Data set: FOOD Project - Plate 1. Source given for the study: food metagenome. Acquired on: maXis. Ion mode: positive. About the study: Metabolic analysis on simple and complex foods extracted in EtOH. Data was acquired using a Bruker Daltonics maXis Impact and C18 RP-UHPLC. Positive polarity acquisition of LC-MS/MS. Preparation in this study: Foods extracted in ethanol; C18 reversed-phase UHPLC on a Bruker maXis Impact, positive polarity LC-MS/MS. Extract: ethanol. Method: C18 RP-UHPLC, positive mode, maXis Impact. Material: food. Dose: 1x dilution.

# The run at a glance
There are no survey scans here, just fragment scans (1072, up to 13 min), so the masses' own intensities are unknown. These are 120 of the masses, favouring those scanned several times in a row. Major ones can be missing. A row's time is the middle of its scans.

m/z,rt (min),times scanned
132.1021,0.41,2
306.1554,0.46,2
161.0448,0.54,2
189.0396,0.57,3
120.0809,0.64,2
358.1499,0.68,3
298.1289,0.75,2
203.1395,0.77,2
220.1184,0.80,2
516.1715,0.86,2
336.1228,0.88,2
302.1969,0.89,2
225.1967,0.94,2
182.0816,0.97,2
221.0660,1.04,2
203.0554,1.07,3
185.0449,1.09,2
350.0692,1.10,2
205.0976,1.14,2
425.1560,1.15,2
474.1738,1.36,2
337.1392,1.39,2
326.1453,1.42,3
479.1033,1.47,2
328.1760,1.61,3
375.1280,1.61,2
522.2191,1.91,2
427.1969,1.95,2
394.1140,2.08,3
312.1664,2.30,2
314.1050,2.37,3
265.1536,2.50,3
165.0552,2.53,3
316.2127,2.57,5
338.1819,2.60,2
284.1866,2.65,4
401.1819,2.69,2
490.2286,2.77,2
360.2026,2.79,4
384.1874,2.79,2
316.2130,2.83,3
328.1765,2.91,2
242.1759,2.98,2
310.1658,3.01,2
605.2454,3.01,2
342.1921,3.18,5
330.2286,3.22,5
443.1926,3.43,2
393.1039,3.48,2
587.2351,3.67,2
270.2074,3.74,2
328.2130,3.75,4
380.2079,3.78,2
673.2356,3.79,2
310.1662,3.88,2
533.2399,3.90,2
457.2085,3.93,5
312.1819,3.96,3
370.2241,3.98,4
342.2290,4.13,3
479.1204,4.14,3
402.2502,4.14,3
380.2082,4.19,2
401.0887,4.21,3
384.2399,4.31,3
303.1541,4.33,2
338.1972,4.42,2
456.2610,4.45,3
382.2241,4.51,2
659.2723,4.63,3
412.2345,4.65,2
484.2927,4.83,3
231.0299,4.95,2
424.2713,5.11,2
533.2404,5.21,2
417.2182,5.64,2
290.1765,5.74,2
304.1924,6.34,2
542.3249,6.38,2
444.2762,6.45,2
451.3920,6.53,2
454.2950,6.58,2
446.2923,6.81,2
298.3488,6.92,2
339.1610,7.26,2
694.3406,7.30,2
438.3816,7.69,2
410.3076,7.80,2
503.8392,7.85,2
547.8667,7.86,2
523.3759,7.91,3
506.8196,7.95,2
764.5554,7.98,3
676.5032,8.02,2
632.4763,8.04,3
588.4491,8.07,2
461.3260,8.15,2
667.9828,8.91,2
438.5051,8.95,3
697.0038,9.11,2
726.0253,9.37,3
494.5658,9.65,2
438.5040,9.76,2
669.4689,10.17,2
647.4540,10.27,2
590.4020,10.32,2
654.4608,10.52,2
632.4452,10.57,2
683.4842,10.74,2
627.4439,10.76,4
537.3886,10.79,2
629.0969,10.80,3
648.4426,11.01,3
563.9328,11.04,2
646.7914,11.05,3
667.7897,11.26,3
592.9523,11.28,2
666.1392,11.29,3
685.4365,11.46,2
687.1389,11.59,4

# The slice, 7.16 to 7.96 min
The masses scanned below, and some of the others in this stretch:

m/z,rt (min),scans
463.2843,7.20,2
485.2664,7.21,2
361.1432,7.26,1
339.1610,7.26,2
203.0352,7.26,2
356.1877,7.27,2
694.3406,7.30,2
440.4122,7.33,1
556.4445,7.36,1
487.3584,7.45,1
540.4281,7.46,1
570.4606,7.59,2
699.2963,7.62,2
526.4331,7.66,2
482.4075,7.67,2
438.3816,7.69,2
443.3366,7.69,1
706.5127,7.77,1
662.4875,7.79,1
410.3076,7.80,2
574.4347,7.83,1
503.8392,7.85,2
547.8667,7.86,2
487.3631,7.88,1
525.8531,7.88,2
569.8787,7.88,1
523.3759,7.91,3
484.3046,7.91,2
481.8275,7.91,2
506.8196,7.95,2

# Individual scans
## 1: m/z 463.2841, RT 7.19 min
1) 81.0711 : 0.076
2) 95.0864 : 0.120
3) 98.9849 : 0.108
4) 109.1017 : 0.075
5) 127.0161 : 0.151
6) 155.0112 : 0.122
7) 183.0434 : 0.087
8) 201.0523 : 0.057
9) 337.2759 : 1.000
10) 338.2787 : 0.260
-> Tentatively CCCCCC=CCC=CCCCCCCCC(=O)OCC(O)COP(=O)(O)OCC or a related isomer (C23H43O7P, [M+H]+). (p = 0.53). Class: Glycerophospholipids.
Annotated peaks:
81.0711: C6H9+
95.0864: C7H11+
98.9849: H4O4P+
109.1017: C8H13+
127.0161: C2H8O4P+
155.0112: C3H8O5P+
183.0434: C5H12O5P+
201.0523: C5H14O6P+
337.2759: C21H37O3+
Possible structures for C23H43O7P [M+H]+ (probability):
CCCCCC=CCC=CCCCCCCCC(=O)OCC(O)COP(=O)(O)OCC (41%)
CCCCCC=CCC=CCCCCCCCC(=O)OC(CO)COP(=O)(O)OCC (in silico) (5%)
none of these (54%)

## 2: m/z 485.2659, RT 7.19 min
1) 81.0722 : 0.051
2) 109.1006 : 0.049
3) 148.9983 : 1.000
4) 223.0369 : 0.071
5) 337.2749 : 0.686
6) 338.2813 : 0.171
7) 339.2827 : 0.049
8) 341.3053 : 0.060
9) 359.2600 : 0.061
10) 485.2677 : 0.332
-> Appears at about the same time as scan 1, and the two masses fit one molecule, C23H43O7P, as [M+H]+ there and [M+Na]+ here. Tentatively CCCCCC=CCC=CCCCCCCCC(=O)OCC(O)COP(=O)(O)OCC or a related isomer (C23H43O7P, [M+Na]+). (p = 0.52). Class: Glycerophospholipids.
Annotated peaks:
109.1006: C8H13+
148.9983: C2H7NaO4P+
341.3053: C21H41O3+
485.2677: precursor
Possible structures for C23H43O7P [M+Na]+ (probability):
CCCCCC=CCC=CCCCCCCCC(=O)OCC(O)COP(=O)(O)OCC (35%)
CCCCCC=CCC=CCCCCCCCC(=O)OCC(O)COP(=O)(OC)OC (in silico) (7%)
none of these (58%)

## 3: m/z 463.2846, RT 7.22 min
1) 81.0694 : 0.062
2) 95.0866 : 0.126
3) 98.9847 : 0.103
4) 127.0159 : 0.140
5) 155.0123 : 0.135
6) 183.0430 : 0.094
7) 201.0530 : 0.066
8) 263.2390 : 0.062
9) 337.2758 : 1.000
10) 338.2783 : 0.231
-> Tentatively CCCCCC=CCC=CCCCCCCCC(=O)OCC(O)COP(=O)(O)OCC or a related isomer (C23H43O7P, [M+H]+). (p = 0.53). Class: Glycerophospholipids.
Annotated peaks:
81.0694: C6H9+
95.0866: C7H11+
98.9847: H4O4P+
127.0159: C2H8O4P+
183.0430: C5H12O5P+
201.0530: C5H14O6P+
263.2390: C18H31O+
337.2758: C21H37O3+
Possible structures for C23H43O7P [M+H]+ (probability):
CCCCCC=CCC=CCCCCCCCC(=O)OCC(O)COP(=O)(O)OCC (41%)
CCCCCC=CCC=CCCCCCCCC(=O)OC(CO)COP(=O)(O)OCC (in silico) (5%)
none of these (54%)

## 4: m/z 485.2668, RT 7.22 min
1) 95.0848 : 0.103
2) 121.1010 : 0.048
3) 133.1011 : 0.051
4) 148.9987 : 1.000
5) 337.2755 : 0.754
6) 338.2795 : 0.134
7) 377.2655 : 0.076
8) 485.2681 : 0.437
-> Comes out with scan 1, and the two masses fit one molecule, C23H43O7P, as [M+H]+ there and [M+Na]+ here. Tentatively CCCCCC=CCC=CCCCCCCCC(=O)OCC(O)COP(=O)(O)OCC or a related isomer (C23H43O7P, [M+Na]+). (p = 0.52). Class: Glycerophospholipids.
Annotated peaks:
95.0848: C7H11+
121.1010: C9H13+
133.1011: C10H13+
148.9987: C2H7NaO4P+
337.2755: C21H37O3+
377.2655: C21H38NaO4+
485.2681: precursor
Possible structures for C23H43O7P [M+Na]+ (probability):
CCCCCC=CCC=CCCCCCCCC(=O)OCC(O)COP(=O)(O)OCC (35%)
CCCCCC=CCC=CCCCCCCCC(=O)OCC(O)COP(=O)(OC)OC (in silico) (7%)
none of these (58%)

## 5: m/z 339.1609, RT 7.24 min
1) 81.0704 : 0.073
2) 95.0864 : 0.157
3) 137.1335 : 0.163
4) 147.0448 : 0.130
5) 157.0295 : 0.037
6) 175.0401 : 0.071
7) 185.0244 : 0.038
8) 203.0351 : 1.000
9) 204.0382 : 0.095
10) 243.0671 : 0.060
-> [M+H]+ of C21H22O4; probably 8-geranyloxypsoralen, CC(C)=CCCC(C)=CCOc1c2occc2cc2ccc(=O)oc12 or a near isomer. (p = 0.71). Class: Coumarins and derivatives.
Annotated peaks:
81.0704: C6H9+
95.0864: C7H11+
137.1335: C10H17+
147.0448: C9H7O2+
175.0401: C10H7O3+
203.0351: C11H7O4+
243.0671: C14H11O4+ (C7H12 lost)
Possible structures for C21H22O4 [M+H]+ (probability):
8-geranyloxypsoralen, CC(C)=CCCC(C)=CCOc1c2occc2cc2ccc(=O)oc12 (26%)
CC1=C(COc2c3occc3cc3ccc(=O)oc23)CC(C)(C)CC1 (8%)
none of these (66%)

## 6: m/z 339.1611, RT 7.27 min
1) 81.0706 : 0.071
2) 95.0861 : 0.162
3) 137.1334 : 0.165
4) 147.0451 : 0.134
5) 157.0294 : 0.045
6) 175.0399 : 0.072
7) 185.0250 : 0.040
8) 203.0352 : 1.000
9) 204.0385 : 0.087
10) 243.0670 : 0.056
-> [M+H]+ of C21H22O4; probably 8-geranyloxypsoralen, CC(C)=CCCC(C)=CCOc1c2occc2cc2ccc(=O)oc12 or a near isomer. (p = 0.71). Class: Coumarins and derivatives.
Annotated peaks:
81.0706: C6H9+
95.0861: C7H11+
137.1334: C10H17+
147.0451: C9H7O2+
175.0399: C10H7O3+
203.0352: C11H7O4+
243.0670: C14H11O4+ (C7H12 lost)
Possible structures for C21H22O4 [M+H]+ (probability):
8-geranyloxypsoralen, CC(C)=CCCC(C)=CCOc1c2occc2cc2ccc(=O)oc12 (26%)
CC1=C(COc2c3occc3cc3ccc(=O)oc23)CC(C)(C)CC1 (8%)
none of these (66%)

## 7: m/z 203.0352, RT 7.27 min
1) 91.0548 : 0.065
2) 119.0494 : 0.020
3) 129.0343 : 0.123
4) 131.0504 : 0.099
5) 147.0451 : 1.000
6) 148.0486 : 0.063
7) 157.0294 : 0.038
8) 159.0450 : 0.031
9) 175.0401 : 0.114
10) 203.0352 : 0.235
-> The ion is C11H7O4+. (p = 1.00). Class: Coumarins and derivatives.
Annotated peaks:
129.0343: C9H5O+ (C2H2O3 lost)
131.0504: C9H7O+ (C2O3 lost)
147.0451: C9H7O2+ (C2O2 lost)
175.0401: C10H7O3+ (CO lost)
203.0352: precursor

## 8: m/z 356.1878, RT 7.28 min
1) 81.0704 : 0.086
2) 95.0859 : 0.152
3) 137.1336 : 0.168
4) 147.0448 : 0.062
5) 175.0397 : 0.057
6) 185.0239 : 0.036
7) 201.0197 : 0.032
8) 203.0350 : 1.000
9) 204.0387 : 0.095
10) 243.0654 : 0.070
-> Comes out with scan 5, and the two masses fit one molecule, C21H22O4, as [M+H]+ there and [M+NH4]+ here. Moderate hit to 8-geranyloxypsoralen, C(C)(=CCOc1c2occc2cc2ccc(=O)oc12)CCC=C(C)C; C21H22O4 as [M+NH4]+. The formula is firmer than the structure. Class: Lipids and lipid-like molecules / Prenol lipids.
Annotated peaks:
81.0704: C6H9+
95.0859: C7H11+
137.1336: C10H17+
147.0448: C9H7O2+
175.0397: C10H7O3+
203.0350: C11H7O4+
243.0654: C14H11O4+

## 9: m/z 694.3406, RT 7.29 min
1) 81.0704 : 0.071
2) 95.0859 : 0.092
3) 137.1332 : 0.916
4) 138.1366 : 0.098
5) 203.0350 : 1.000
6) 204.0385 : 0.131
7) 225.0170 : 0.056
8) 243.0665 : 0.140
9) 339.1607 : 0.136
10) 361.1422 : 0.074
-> Appears at about the same time as scan 5, and together they fit one molecule, C21H22O4, as [M+H]+ there and [2M+NH4]+ here. [2M+NH4]+ of C21H22O4; best candidate, uncertain: 8-geranyloxypsoralen, CC(C)=CCCC(C)=CCOc1c2occc2cc2ccc(=O)oc12. (p = 0.55). Class: Prenol lipids. This ion alone may not settle the call.
Annotated peaks:
81.0704: C6H9+
95.0859: C7H11+
137.1332: C10H17+
203.0350: C11H7O4+
243.0665: C14H11O4+
339.1607: C21H23O4+

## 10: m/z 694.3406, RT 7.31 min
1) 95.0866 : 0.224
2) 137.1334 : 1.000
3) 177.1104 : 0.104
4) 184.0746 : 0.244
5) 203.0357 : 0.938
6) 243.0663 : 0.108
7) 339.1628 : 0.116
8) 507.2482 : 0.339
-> Elutes with scan 5, and the two masses fit one molecule, C21H22O4, as [M+H]+ there and [2M+NH4]+ here. [2M+NH4]+ of C21H22O4; best candidate, uncertain: 8-geranyloxypsoralen, CC(C)=CCCC(C)=CCOc1c2occc2cc2ccc(=O)oc12. (p = 0.55). Class: Prenol lipids. This ion alone may not settle the call.
Annotated peaks:
95.0866: C7H11+
137.1334: C10H17+
203.0357: C11H7O4+
243.0663: C14H11O4+

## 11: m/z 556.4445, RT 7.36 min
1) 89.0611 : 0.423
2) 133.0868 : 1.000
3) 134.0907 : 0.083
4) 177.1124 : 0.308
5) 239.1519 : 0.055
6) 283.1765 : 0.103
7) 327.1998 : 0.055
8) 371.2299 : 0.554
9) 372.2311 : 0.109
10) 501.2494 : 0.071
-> [M+NH4]+ of C28H58O9; probably Octaethylene glycol monododecyl ether, CCCCCCCCCCCCOCCOCCOCCOCCOCCOCCOCCOCCO or a near isomer. (p = 0.73). Class: Organooxygen compounds.
Annotated peaks:
89.0611: C4H9O2+
133.0868: C6H13O3+
177.1124: C8H17O4+
283.1765: C12H27O7+
371.2299: C16H35O9+

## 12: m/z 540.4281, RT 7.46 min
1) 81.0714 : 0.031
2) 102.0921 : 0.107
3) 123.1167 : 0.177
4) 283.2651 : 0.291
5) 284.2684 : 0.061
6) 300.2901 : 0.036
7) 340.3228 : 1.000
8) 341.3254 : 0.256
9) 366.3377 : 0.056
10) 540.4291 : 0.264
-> C31H58NO6+; most likely C31H57NO6 as [M+H]+. No structure assigned. (p = 0.81). Class: Fatty Acyls.
Annotated peaks:
102.0921: C5H12NO+
123.1167: C9H15+
283.2651: C18H35O2+
340.3228: C21H42NO2+
366.3377: C23H44NO2+
540.4291: precursor
Possible structures for C31H57NO6 [M+H]+ (probability):
CCCCCCCCCCCCCCCC(=O)OCCN1C(C)(C)CC(OC(=O)CCC(=O)O)CC1(C)C (in silico) (23%)
none of these (77%)

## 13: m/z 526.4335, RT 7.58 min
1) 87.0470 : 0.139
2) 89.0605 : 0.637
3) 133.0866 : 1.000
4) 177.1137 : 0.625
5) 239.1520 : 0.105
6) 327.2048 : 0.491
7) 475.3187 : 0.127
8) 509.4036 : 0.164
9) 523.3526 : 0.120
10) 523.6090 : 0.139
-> C27H60NO8+; most likely C27H56O8 as [M+NH4]+. No structure assigned. (p = 0.96). Class: Organooxygen compounds.
Annotated peaks:
239.1520: C13H21NO3+•
327.2048: C14H31O8+
509.4036: C27H57O8+ (NH3 lost)
Possible structures for C27H56O8 [M+NH4]+ (probability):
CCCCCCCCCCCCCOCCOCCOCCOCCOCCOCCOCCO (19%)
CCCCCCCCCCCC(C)OCCOCCOCCOCCOCCOCCOCCO (in silico) (10%)
none of these (71%)

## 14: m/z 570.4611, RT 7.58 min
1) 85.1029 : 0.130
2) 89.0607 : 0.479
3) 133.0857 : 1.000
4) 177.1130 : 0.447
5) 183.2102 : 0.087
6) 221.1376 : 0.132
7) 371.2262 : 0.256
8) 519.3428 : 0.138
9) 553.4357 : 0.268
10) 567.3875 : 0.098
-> C29H64NO9+; most likely C29H60O9 as [M+NH4]+. No structure assigned. (p = 0.91). Class: Organooxygen compounds.
Annotated peaks:
89.0607: C4H9O2+
133.0857: C6H13O3+
177.1130: C8H17O4+
183.2102: C13H27+
553.4357: C29H61O9+ (NH3 lost)
Possible structures for C29H60O9 [M+NH4]+ (probability):
CCCCCCCCCCCC(C)OCCOCCOCCOCCOCCOCCOCCOCCO (26%)
CCCCCCCCCCCCCOCCOCCOCCOCCOCCOCCOCCOCCO (14%)
CCCCCCCCCCC(CC)OCCOCCOCCOCCOCCOCCOCCOCCO (in silico) (4%)
CCCCCCC(CCCCCC)OCCOCCOCCOCCOCCOCCOCCOCCO (in silico) (3%)
none of these (53%)

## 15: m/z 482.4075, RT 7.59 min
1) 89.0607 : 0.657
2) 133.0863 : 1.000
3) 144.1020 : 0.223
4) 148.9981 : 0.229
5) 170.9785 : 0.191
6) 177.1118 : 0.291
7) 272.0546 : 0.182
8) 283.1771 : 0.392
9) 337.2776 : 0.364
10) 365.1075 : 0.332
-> The ion is C25H56NO7+. (p = 0.93). Class: Organooxygen compounds. This scan alone may not settle the call.
Annotated peaks:
283.1771: C12H27O7+

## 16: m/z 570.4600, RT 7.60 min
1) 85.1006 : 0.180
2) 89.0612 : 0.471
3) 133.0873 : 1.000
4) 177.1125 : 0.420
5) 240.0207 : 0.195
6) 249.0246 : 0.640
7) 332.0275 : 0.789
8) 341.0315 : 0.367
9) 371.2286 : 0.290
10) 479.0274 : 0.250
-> The ion is C29H64NO9+. This scan alone may not settle the call.

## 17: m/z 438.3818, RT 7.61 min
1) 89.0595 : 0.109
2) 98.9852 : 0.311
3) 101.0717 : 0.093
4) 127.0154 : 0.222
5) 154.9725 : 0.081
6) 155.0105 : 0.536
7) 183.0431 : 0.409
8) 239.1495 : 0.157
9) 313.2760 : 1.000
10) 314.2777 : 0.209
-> Tentative composition C23H52NO6+. This scan alone may not settle the call. Much of the strong signal is not assigned to this ion.

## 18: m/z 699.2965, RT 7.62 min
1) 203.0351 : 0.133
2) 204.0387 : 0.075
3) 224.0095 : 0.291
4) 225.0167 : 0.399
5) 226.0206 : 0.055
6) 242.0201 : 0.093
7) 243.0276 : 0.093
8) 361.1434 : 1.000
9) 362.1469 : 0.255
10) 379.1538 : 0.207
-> The ion is C42H44NaO8+. (p = 0.98). Class: Prenol lipids.
Annotated peaks:
203.0351: C11H7O4+
225.0167: C11H6NaO4+
243.0276: C11H8NaO5+

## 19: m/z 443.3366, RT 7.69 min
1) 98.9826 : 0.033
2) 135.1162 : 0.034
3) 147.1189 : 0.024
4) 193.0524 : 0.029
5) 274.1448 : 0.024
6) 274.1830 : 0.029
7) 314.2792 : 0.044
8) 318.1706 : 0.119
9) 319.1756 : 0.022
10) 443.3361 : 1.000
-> Tentative composition C23H48NaO6+. This ion alone may not settle the call.

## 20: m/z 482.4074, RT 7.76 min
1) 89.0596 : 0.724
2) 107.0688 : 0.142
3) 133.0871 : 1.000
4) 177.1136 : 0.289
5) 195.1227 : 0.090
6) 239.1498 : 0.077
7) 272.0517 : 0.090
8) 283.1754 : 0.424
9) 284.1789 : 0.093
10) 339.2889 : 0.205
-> C25H56NO7+; most likely C25H52O7 as [M+NH4]+. No structure assigned. (p = 0.87). Class: Organooxygen compounds.
Annotated peaks:
195.1227: C8H19O5+
239.1498: C10H23O6+
283.1754: C12H27O7+
Possible structures for C25H52O7 [M+NH4]+ (probability):
CCCCCCCCCCCCCOCCOCCOCCOCCOCCOCCO (27%)
CCCCCCCCCCCC(C)OCCOCCOCCOCCOCCOCCO (in silico) (8%)
none of these (65%)

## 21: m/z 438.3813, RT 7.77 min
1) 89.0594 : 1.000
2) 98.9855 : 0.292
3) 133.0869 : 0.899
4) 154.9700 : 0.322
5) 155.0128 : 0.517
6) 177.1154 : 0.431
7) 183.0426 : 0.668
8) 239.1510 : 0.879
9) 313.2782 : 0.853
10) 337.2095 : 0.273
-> C23H52NO6+; most likely C23H48O6 as [M+NH4]+. No structure assigned.

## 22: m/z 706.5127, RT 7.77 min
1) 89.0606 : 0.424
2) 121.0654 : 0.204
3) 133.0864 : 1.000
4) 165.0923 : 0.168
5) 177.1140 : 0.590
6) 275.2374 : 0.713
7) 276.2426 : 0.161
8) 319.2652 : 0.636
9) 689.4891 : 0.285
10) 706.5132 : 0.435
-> C37H72NO11+; most likely C37H68O11 as [M+NH4]+. No structure assigned. (p = 0.90).
Annotated peaks:
121.0654: C8H9O+
165.0923: C10H13O2+
275.2374: C19H31O+
319.2652: C21H35O2+
689.4891: C37H69O11+ (NH3 lost)
706.5132: precursor
Possible structures for C37H68O11 [M+NH4]+ (probability):
CCCCCCCCCCCc1ccc(OCCOCCOCCOCCOCCOCCOCCOCCOCCOCCO)cc1 (in silico) (15%)
none of these (85%)

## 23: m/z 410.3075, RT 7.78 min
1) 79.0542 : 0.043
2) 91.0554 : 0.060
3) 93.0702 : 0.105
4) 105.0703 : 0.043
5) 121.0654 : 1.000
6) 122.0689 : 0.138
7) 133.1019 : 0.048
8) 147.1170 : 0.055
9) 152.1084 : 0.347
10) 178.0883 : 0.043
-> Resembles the [M+H]+ spectrum of FA 18:4 amide of tyramine (m/z 396.2897); the precursor differs by +CH2. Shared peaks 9, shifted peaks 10. Ion C27H40NO2+, neutral C27H39NO2. Suggests one more CH2 (methylated form or homolog). The formula is firmer than the structure.
Annotated peaks:
79.0542: C6H7+
91.0554: C7H7+
93.0702: C7H9+
105.0703: C8H9+
121.0654: C8H9O+
133.1019: C10H13+
147.1170: C11H15+
152.1084: C9H14NO+

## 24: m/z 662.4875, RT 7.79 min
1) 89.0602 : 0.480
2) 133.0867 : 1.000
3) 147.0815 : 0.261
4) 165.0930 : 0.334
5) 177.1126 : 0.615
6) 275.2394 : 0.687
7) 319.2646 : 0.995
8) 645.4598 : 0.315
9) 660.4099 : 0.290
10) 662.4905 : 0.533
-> Level 3: related to the [M+NH4]+ ion of Nonoxynol-9, CCCCCCCCCc1ccc(OCCOCCOCCOCCOCCOCCOCCOCCOCCO)cc1, with +C2H4 (+28.0313 Da). (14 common, 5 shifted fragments) Ion C35H68NO10+, neutral C35H64O10. The scaffold is a hypothesis.
Annotated peaks:
147.0815: C10H11O+
275.2394: C19H31O+
319.2646: C21H35O2+
645.4598: C35H65O10+ (NH3 lost)
662.4905: precursor

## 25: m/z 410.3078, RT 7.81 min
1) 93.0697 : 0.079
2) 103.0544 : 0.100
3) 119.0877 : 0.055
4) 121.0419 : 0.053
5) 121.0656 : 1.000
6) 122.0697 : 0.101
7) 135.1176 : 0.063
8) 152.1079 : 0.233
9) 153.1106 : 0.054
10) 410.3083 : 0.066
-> C27H40NO2+; most likely C27H39NO2 as [M+H]+. No structure assigned. (p = 0.93). Class: Phenols.
Annotated peaks:
93.0697: C7H9+
103.0544: C8H7+
121.0656: C8H9O+
135.1176: C10H15+
152.1079: C9H14NO+
410.3083: precursor

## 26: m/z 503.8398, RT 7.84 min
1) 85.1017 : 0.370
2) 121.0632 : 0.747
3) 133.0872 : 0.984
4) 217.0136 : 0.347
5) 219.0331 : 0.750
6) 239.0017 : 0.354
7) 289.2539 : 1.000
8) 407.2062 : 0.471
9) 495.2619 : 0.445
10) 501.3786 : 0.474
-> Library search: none. No formula scored well. Low-mass fragments fit 133.0872 C6H13O3+, 85.1017 C6H13+. Possible markers: 133.0872 (polyethylene glycol unit).

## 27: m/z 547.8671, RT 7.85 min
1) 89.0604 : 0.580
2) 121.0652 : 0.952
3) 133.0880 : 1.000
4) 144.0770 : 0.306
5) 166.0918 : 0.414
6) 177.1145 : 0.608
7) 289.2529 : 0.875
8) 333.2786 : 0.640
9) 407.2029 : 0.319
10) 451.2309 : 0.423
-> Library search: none. No formula scored well. Low-mass fragments fit 144.0770 C5H10N3O2+, 89.0604 C4H9O2+. Possible markers: 89.0604 (polyethylene glycol unit).

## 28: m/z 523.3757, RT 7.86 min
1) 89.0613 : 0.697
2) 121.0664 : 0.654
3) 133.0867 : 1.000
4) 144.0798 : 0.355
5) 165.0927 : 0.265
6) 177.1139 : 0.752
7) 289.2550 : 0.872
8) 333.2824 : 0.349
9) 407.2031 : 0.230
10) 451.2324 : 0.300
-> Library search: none. Tentative formulas, best first: C29H51N2O6+ 0.13. Low-mass fragments fit 165.0927 C10H13O2+, 121.0664 C8H9O+.

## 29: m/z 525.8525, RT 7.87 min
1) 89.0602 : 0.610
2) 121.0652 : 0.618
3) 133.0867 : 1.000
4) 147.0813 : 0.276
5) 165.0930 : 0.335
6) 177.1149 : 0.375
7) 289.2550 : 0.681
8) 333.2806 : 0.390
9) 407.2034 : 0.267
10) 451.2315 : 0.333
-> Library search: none. No formula scored well. Low-mass fragments fit 89.0602 C4H9O2+. Possible markers: 89.0602 (polyethylene glycol unit).

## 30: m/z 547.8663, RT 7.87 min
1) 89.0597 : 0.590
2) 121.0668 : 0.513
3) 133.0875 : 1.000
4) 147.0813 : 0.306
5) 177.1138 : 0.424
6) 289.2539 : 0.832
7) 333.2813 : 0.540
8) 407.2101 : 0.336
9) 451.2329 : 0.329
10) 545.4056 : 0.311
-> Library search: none. No formula scored well. Low-mass fragments fit 89.0597 C4H9O2+. Possible markers: 89.0597 (polyethylene glycol unit).

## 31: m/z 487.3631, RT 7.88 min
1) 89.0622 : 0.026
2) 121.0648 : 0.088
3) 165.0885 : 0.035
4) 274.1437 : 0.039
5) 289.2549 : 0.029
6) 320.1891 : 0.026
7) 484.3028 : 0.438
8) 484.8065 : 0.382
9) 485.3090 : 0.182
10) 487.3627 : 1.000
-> The ion is C25H52NaO7+. This ion alone may not settle the call. Much of the strong signal is not assigned to this ion.

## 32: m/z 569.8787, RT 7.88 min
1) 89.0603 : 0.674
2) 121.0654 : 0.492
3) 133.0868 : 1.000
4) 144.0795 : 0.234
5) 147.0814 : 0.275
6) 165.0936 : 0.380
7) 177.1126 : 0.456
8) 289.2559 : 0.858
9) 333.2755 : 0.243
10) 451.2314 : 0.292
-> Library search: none. No formula scored well. Low-mass fragments fit 89.0603 C4H9O2+. Possible markers: 89.0603 (polyethylene glycol unit).

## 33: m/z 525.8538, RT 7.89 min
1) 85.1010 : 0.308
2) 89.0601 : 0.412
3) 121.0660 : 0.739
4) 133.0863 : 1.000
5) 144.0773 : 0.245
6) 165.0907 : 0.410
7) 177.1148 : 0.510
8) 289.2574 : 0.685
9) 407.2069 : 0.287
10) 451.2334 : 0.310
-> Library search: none. No formula scored well. Low-mass fragments fit 121.0660 C8H9O+, 89.0601 C4H9O2+, 85.1010 C6H13+. Possible markers: 89.0601 (polyethylene glycol unit).

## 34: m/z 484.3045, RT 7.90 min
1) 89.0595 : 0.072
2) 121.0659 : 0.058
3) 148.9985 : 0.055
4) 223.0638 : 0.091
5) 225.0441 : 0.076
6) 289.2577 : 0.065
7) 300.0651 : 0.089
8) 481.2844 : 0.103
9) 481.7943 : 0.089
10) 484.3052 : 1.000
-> Tentative composition C24H42N3O7+. The call may need more than this one scan.

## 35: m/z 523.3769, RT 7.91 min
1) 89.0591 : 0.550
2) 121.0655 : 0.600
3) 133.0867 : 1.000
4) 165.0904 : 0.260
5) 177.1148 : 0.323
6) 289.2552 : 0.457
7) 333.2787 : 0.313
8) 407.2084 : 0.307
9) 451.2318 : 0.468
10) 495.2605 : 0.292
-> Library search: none. Tentative formulas, best first: C29H51N2O6+ 0.15. Low-mass fragments fit 89.0591 C4H9O2+. Possible markers: 89.0591 (polyethylene glycol unit).

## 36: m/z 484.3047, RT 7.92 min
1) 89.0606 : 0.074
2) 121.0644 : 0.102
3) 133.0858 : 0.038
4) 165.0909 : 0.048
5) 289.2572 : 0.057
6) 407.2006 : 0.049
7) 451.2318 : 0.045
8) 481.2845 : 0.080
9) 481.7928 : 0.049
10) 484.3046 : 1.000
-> Tentative composition C24H42N3O7+. The call may need more than this one scan. (p = 0.50).
Annotated peaks:
121.0644: C8H9O+
165.0909: C10H13O2+

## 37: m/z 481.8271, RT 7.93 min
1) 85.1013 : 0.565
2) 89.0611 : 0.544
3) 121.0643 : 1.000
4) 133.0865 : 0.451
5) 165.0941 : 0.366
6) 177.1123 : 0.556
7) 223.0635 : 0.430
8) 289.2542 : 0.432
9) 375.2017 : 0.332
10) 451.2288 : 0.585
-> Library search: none. No formula scored well. Low-mass fragments fit 89.0611 C4H9O2+, 85.1013 C6H13+. Possible markers: 89.0611 (polyethylene glycol unit).

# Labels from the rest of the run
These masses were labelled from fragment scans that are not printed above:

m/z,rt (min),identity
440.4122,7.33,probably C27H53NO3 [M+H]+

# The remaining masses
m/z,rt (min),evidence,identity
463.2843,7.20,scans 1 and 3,"tentatively CCCCCC=CCC=CCCCCCCCC(=O)OCC(O)COP(=O)(O)OCC or an isomer, C23H43O7P [M+H]+"
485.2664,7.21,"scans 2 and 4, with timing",probably [M+Na]+ of the molecule that gives 463.2843 (tentatively CCCCCC=CCC=CCCCCCCCC(=O)OCC(O)COP(=O)(O)OCC or an isomer)
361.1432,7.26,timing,probably [M+Na]+ of the molecule that gives 339.1610 (likely 8-geranyloxypsoralen or an isomer)
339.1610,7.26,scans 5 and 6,"likely 8-geranyloxypsoralen or an isomer, C21H22O4 [M+H]+"
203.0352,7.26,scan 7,C11H7O4+
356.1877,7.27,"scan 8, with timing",probably [M+NH4]+ of the molecule that gives 339.1610 (likely 8-geranyloxypsoralen or an isomer)
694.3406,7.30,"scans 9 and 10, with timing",probably [2M+NH4]+ of the molecule that gives 339.1610 (likely 8-geranyloxypsoralen or an isomer)
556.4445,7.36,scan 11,"likely Octaethylene glycol monododecyl ether or an isomer, C28H58O9 [M+NH4]+, usually a lab contaminant"
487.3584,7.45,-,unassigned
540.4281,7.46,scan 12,probably C31H57NO6 [M+H]+
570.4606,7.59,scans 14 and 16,probably C29H60O9 [M+NH4]+
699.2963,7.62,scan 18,C42H44NaO8+
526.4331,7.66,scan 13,probably C27H56O8 [M+NH4]+
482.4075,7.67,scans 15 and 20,probably C25H52O7 [M+NH4]+
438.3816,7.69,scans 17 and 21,probably C23H48O6 [M+NH4]+
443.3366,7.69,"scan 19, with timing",probably [M+Na]+ of the molecule that gives 438.3816 (C23H48O6)
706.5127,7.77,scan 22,probably C37H68O11 [M+NH4]+
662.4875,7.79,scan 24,probably C35H64O10 [M+NH4]+
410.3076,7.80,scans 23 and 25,probably C27H39NO2 [M+H]+
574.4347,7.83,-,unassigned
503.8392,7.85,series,"probably a PEG-type polymer or detergent, one of a series with steps of C2H4O"
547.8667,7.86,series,"probably a PEG-type polymer or detergent, one of a series with steps of C2H4O"
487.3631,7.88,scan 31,probably C25H52NaO7+ (the spectrum may be mixed)
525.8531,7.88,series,"probably a PEG-type polymer or detergent, one of a series with steps of C2H4O"
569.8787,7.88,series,"probably a PEG-type polymer or detergent, one of a series with steps of C2H4O"
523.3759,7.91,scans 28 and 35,unassigned
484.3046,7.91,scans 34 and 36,tentatively C24H42N3O7+
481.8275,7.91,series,"probably a PEG-type polymer or detergent, one of a series with steps of C2H4O"
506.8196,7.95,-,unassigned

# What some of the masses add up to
- At 7.20 min, 2 masses probably come from one molecule, tentatively CCCCCC=CCC=CCCCCCCCC(=O)OCC(O)COP(=O)(O)OCC or an isomer (C23H43O7P): 463.2843 [M+H]+ and 485.2664 [M+Na]+.
- At 7.26 min, 4 masses probably come from one molecule, likely 8-geranyloxypsoralen or an isomer (C21H22O4): 339.1610 [M+H]+, 361.1432 [M+Na]+, 356.1877 [M+NH4]+ and 694.3406 [2M+NH4]+.
- At 7.69 min, 2 masses probably come from one molecule, C23H48O6: 438.3816 [M+NH4]+ and 443.3366 [M+Na]+.